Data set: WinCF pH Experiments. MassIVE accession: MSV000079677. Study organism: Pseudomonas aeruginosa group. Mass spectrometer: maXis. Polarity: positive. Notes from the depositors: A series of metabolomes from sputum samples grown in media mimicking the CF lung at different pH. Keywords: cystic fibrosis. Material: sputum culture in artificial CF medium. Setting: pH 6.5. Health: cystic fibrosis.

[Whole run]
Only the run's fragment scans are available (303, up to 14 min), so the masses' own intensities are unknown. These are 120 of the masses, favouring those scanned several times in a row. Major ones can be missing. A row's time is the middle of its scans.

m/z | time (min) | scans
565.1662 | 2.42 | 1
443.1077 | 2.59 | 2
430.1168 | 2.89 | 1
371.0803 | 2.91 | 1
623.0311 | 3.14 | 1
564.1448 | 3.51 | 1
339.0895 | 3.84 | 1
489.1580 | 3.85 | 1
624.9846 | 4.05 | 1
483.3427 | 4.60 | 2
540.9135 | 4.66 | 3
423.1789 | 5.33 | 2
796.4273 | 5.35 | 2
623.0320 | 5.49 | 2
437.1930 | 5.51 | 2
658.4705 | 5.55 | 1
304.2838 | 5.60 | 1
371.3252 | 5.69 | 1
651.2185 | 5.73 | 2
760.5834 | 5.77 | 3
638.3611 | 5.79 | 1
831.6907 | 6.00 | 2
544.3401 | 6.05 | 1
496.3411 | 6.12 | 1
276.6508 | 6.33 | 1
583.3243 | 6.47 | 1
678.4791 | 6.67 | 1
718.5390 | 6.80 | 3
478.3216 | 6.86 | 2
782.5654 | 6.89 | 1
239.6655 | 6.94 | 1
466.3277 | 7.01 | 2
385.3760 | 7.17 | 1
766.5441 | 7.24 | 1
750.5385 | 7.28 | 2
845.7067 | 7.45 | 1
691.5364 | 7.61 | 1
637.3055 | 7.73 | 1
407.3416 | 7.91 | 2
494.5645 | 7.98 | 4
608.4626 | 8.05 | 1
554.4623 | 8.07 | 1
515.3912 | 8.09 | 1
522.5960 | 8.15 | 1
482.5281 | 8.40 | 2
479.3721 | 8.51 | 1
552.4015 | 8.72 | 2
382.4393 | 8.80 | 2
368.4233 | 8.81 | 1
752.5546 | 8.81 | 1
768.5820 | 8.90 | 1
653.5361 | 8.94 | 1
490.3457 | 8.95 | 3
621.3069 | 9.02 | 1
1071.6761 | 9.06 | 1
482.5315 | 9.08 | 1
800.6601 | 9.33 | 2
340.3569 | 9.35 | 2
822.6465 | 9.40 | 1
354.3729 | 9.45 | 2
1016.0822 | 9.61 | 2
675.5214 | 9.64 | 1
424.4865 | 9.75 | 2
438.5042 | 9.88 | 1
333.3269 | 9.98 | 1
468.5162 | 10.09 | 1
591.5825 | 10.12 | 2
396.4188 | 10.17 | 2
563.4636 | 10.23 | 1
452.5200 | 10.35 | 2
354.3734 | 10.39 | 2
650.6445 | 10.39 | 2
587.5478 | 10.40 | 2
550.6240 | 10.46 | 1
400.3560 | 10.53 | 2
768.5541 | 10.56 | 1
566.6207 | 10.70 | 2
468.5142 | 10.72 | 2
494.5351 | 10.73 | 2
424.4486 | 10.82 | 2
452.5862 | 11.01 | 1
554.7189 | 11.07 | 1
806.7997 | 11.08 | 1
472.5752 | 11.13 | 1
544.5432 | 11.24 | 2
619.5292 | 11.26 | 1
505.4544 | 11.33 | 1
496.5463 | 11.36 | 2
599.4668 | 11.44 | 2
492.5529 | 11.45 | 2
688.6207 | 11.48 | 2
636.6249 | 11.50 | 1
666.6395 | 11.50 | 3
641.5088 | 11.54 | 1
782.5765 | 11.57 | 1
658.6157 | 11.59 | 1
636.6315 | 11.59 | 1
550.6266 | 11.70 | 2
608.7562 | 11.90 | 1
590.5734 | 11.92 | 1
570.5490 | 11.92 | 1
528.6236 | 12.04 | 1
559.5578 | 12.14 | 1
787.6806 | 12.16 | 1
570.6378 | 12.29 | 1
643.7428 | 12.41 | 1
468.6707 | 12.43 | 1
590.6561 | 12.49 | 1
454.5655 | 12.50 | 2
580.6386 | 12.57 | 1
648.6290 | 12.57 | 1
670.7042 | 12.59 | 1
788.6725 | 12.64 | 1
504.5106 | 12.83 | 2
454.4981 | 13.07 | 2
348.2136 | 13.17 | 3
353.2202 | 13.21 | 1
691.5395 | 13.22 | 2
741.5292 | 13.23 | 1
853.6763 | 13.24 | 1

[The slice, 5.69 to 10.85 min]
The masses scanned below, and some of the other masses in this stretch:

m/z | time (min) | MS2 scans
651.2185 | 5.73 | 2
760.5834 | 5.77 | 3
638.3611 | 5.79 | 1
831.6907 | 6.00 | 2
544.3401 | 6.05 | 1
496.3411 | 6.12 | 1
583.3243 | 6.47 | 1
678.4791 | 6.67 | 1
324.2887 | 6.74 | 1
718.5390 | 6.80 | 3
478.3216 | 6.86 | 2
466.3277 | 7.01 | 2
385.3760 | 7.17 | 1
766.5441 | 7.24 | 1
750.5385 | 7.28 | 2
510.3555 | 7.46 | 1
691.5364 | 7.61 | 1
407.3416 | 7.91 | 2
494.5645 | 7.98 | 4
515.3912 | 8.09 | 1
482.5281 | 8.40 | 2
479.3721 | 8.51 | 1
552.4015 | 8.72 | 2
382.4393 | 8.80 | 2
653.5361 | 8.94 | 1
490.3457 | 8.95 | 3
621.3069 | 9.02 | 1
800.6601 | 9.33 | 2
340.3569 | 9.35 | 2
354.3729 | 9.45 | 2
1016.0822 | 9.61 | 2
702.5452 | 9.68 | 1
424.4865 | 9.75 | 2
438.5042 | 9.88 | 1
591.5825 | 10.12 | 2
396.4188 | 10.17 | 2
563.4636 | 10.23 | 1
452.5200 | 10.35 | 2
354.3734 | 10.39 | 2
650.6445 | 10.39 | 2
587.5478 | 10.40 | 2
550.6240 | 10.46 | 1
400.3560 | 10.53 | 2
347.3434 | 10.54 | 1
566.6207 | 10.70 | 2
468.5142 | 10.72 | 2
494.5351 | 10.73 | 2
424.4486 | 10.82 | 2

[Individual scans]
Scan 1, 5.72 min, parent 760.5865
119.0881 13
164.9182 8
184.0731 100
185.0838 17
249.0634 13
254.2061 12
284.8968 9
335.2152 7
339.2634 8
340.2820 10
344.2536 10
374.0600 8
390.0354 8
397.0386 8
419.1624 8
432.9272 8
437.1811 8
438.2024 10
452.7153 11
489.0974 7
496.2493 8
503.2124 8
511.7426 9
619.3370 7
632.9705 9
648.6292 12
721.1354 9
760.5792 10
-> Lipid: PC 34:1 (C42H82NO8P, [M+H]+).
Peak formulas, by exact mass: 760.5792 C42H83NO8P+ precursor | 340.2820 C20H38NO3+ | 339.2634 C17H40O4P+ | 185.0838 C12H11NO+• | 184.0731 C5H15NO4P+

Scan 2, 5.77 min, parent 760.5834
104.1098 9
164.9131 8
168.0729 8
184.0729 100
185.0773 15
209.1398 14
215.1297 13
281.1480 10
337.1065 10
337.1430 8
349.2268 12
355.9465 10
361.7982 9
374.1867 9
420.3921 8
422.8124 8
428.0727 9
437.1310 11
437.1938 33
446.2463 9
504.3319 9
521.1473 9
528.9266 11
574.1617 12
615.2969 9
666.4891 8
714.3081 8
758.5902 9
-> [M+H]+ of PC 34:1, C42H82NO8P (rule-based lipid annotation). Only the total of carbons and double bonds is known.
Peak formulas, by exact mass: 374.1867 C21H29NO3P+ | 215.1297 C14H17NO+• | 209.1398 C12H19NO2+• | 184.0729 C5H15NO4P+

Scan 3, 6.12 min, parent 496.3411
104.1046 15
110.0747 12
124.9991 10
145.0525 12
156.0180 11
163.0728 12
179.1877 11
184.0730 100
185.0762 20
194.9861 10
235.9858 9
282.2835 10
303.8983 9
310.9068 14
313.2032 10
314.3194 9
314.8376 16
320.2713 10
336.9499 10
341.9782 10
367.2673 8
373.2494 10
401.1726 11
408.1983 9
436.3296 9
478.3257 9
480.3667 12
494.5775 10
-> The ion is C24H51NO7P+. Estimated probability 0.97.
Peak formulas, by exact mass: 478.3257 C24H49NO6P+ loss of H2O | 184.0730 C5H15NO4P+ | 145.0525 C9H7NO+• | 124.9991 C2H6O4P+

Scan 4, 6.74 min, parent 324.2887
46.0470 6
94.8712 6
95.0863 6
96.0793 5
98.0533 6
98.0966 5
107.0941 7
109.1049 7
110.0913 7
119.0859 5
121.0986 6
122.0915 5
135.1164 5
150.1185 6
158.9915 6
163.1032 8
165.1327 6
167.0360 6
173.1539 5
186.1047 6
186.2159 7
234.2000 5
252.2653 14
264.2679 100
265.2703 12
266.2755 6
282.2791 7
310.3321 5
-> The ion is C20H38NO2+. Estimated probability 0.96.
Peak formulas, by exact mass: 282.2791 C18H36NO+ loss of C2H2O | 264.2679 C18H34N+ loss of C2H4O2 | 173.1539 C10H21O2+ | 135.1164 C10H15+ | 119.0859 C9H11+ | 98.0966 C6H12N+ | 95.0863 C7H11+

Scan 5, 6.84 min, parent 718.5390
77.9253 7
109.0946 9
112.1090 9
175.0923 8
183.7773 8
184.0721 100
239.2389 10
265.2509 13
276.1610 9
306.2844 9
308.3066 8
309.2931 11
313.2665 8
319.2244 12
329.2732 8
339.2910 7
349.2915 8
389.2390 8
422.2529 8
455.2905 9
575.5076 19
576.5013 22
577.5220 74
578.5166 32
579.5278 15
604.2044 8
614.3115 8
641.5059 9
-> The ion is C39H77NO8P+. Estimated probability 0.99.
Peak formulas, by exact mass: 578.5166 C36H68NO4+ | 577.5220 C37H69O4+ | 319.2244 C20H31O3+ | 265.2509 C18H33O+ | 184.0721 C5H15NO4P+

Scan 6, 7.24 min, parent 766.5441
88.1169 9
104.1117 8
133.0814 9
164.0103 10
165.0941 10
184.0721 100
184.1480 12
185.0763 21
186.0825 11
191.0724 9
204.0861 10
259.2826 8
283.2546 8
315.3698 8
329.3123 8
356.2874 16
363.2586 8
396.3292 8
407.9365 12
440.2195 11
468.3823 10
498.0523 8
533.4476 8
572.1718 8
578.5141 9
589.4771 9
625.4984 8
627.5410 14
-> Best ion formula, uncertain: C40H78N3NaO7P+. Another ion of the same compound would help confirm this. Estimated probability 0.64.
Peak formulas, by exact mass: 440.2195 C20H36NNaO6P+ | 356.2874 C17H39N3NaO3+

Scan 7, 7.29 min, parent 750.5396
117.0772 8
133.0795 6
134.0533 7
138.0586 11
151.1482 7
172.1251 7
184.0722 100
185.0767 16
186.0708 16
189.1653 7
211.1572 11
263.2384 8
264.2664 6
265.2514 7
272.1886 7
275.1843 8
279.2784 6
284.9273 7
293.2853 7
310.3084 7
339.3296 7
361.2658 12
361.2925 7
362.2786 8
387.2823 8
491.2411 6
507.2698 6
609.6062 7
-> Precursor ion composition C43H77NO7P+; no structure assigned.
Peak formulas, by exact mass: 310.3084 C20H40NO+ | 293.2853 C20H37O+ | 265.2514 C18H33O+ | 263.2384 C18H31O+ | 184.0722 C5H15NO4P+ | 151.1482 C11H19+

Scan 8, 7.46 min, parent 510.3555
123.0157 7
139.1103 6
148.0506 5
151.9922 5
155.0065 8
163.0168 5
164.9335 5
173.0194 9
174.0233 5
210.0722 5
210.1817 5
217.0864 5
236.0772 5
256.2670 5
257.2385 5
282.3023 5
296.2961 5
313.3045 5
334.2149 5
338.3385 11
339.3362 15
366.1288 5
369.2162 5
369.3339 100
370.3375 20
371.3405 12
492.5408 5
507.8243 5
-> Fragments are those of a lysophosphatidylethanolamine. Mass fits LPE 20:0, C25H52NO7P, as [M+H]+. The spectrum gives chain length, not branching or attachment site.
Peak formulas, by exact mass: 369.3339 C23H45O3+ | 334.2149 C16H33NO4P+ | 296.2961 C19H38NO+ | 217.0864 C13H13O3+

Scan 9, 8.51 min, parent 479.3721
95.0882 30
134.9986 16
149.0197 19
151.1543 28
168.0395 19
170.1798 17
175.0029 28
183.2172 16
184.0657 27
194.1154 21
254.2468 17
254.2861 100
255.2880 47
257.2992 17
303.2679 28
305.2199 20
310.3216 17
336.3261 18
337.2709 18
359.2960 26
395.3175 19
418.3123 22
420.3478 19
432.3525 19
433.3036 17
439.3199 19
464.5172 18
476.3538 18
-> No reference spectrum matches. No confident formula. Fragments with one fitting formula: 168.0395 C6H6N3O3+.

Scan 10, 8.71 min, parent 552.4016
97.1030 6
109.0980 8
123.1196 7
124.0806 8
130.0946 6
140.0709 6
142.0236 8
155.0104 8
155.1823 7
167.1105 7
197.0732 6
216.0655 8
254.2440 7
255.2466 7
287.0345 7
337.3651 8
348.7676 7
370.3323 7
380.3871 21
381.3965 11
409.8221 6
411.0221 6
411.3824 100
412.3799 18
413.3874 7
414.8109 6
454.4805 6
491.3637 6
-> Lipid: LPE 23:0 (C28H58NO7P, [M+H]+).
Peak formulas, by exact mass: 412.3799 C25H50NO3+ | 411.3824 C26H51O3+ | 380.3871 C25H50NO+ | 370.3323 C22H44NO3+ | 155.0104 C3H8O5P+ | 140.0709 C7H10NO2+

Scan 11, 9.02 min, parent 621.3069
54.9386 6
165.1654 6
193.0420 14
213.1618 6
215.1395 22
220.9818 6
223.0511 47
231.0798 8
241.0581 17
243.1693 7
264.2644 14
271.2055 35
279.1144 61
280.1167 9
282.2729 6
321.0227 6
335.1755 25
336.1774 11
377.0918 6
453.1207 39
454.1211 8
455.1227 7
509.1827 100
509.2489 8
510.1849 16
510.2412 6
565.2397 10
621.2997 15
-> Likely formula C33H50O7P2 ([M+H]+, ion C33H51O7P2+). Estimated probability 0.90.
Peak formulas, by exact mass: 509.1827 C25H35O7P2+ | 453.1207 C21H27O7P2+ | 377.0918 C15H23O7P2+ | 279.1144 C15H20O3P+ | 271.2055 C19H27O+ | 231.0798 C17H11O+ | 223.0511 C11H12O3P+

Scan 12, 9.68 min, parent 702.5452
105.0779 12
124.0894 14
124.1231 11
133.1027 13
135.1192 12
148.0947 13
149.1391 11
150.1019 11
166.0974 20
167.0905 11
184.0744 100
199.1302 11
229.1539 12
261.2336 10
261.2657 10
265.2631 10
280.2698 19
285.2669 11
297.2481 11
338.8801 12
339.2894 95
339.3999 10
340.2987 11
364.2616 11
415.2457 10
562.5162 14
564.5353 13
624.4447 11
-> Best ion formula, uncertain: C39H77NO7P+. Estimated probability 0.81.
Peak formulas, by exact mass: 564.5353 C36H70NO3+ | 562.5162 C36H68NO3+ | 415.2457 C21H38NO5P+• | 340.2987 C24H38N+ | 339.3999 C24H51+ | 339.2894 C21H39O3+

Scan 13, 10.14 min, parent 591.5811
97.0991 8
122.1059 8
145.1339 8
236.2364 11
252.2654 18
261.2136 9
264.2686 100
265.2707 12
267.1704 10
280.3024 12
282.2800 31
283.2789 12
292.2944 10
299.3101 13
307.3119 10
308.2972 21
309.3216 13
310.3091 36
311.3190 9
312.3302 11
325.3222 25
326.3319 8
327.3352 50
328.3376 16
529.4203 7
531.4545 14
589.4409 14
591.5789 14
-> The ion is C38H75N2O2+. Estimated probability 0.91.
Peak formulas, by exact mass: 591.5789 C38H75N2O2+ precursor | 327.3352 C20H43N2O+ | 325.3222 C20H41N2O+ | 310.3091 C20H40NO+ | 307.3119 C20H39N2+ | 282.2800 C18H36NO+ | 264.2686 C18H34N+ | 236.2364 C16H30N+ | 145.1339 C7H17N2O+
Chance of each structure for C38H74N2O2 [M+H]+: N-[2-[[(Z)-octadec-9-enoyl]amino]ethyl]octadecanamide, CCCCCCCCC=CCCCCCCCC(=O)NCCNC(=O)CCCCCCCCCCCCCCCCC 0.29 | CCCCCCCCCCCCCC=CC(O)C(CN1CCCC1)NC(=O)CCCCCCCCCCCCCCC 0.03 | other 0.68

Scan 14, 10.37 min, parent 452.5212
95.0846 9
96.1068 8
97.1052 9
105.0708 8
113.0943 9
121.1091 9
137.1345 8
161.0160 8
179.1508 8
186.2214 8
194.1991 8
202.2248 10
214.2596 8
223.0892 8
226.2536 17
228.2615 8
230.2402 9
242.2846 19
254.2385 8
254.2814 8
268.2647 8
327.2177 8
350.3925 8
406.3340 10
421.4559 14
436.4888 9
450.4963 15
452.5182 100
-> Best ion formula, uncertain: C31H66N+. This scan alone may not settle the call.

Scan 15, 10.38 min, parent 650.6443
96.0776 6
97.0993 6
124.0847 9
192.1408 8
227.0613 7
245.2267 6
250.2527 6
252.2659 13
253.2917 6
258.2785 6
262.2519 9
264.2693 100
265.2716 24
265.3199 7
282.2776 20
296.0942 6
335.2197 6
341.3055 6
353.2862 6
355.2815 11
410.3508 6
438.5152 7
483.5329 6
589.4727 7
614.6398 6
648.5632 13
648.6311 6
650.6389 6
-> Level 3: Cer 18:1;O2/24:0 | C42H83NO3 | [M+H]+.
Peak formulas, by exact mass: 650.6389 C42H84NO3+ precursor | 341.3055 C21H41O3+ | 282.2776 C18H36NO+ | 264.2693 C18H34N+ | 262.2519 C18H32N+ | 258.2785 C16H36NO+ | 250.2527 C17H32N+ | 245.2267 C18H29+

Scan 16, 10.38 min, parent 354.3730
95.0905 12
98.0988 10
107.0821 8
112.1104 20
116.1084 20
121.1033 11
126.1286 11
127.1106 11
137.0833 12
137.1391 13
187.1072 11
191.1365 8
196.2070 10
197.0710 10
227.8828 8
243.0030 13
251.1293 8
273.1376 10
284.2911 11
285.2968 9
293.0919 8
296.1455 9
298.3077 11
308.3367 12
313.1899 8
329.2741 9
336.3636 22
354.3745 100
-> Best ion formula, uncertain: C23H48NO+.

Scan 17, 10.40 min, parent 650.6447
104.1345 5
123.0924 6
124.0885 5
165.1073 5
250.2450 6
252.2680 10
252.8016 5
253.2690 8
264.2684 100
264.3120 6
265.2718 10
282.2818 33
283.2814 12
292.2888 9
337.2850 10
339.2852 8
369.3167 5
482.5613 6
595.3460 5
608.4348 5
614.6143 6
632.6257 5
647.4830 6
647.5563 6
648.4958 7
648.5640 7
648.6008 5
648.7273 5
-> Likely formula C42H83NO3 ([M+H]+, ion C42H84NO3+). Estimated probability 0.82.
Peak formulas, by exact mass: 264.2684 C18H34N+ | 252.2680 C17H34N+

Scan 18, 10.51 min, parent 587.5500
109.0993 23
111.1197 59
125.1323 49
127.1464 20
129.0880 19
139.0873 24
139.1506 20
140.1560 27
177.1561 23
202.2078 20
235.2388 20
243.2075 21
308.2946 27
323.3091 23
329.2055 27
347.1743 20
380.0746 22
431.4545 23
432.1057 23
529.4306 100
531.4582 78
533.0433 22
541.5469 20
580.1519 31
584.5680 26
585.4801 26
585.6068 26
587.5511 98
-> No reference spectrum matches. No confident formula. Fragments with one fitting formula: 139.0873 C7H11N2O+, 125.1323 C9H17+.

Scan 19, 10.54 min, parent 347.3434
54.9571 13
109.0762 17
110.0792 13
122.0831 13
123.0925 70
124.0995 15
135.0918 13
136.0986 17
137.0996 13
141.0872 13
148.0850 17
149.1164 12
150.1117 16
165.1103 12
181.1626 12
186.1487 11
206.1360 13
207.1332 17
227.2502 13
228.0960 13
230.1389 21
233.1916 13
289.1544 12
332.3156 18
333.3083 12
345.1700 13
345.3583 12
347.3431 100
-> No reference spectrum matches. No confident formula. Fragments with one fitting formula: 123.0925 C7H11N2+, 109.0762 C6H9N2+.

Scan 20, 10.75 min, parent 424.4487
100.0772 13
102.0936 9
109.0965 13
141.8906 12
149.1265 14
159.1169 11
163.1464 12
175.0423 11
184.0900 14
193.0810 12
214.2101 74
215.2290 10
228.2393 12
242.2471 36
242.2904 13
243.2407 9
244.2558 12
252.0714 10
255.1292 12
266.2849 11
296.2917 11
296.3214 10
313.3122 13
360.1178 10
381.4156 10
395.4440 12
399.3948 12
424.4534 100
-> Best ion formula, uncertain: C28H58NO+. This scan alone may not settle the call. Much of the strong signal is not assigned to this ion.

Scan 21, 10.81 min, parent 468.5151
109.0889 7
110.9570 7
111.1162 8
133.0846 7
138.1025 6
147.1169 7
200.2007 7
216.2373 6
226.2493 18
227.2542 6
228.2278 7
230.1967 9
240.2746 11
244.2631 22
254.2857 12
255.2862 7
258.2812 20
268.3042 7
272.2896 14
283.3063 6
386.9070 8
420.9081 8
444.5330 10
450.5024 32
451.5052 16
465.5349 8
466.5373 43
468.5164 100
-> Best ion formula, uncertain: C31H66NO+. This scan alone may not settle the call.

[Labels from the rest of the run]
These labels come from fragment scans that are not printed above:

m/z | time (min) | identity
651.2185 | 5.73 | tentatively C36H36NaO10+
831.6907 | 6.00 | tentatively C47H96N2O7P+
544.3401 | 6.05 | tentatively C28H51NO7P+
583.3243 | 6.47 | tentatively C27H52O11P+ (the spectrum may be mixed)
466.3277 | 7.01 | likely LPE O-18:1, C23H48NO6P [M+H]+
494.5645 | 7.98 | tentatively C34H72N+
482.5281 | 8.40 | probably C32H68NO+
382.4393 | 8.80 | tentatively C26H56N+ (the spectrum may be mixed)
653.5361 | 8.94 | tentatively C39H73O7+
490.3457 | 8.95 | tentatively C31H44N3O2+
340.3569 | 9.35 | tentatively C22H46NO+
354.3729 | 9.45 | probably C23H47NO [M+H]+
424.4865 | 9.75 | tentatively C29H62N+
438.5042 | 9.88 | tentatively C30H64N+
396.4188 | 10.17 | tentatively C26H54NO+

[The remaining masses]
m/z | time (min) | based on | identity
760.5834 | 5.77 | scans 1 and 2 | PC 34:1, C42H82NO8P [M+H]+
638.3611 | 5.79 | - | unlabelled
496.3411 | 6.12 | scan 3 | C24H51NO7P+
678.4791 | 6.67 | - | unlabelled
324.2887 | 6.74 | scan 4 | C20H38NO2+
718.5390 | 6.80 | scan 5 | C39H77NO8P+
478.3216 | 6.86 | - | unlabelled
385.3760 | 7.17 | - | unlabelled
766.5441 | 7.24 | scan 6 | tentatively C40H78N3NaO7P+
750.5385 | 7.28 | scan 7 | C43H77NO7P+
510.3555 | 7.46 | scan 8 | LPE 20:0, C25H52NO7P [M+H]+
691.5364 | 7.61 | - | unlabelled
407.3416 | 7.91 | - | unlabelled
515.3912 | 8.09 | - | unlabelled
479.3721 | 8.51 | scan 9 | unlabelled
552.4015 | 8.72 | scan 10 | LPE 23:0, C28H58NO7P [M+H]+
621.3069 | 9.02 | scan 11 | probably C33H50O7P2 [M+H]+
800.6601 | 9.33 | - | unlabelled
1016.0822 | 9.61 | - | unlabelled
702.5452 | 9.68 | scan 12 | tentatively C39H77NO7P+
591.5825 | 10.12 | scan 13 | C38H75N2O2+
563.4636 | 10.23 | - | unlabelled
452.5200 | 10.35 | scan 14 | tentatively C31H66N+
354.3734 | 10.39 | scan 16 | tentatively C23H48NO+
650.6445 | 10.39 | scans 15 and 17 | Cer 18:1;O2/24:0, C42H83NO3 [M+H]+
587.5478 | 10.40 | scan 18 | unlabelled
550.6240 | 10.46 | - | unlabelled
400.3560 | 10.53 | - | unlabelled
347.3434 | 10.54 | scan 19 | unlabelled
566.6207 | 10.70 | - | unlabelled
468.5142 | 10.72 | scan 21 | tentatively C31H66NO+
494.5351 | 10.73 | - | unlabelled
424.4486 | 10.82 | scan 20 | tentatively C28H58NO+ (the spectrum may be mixed)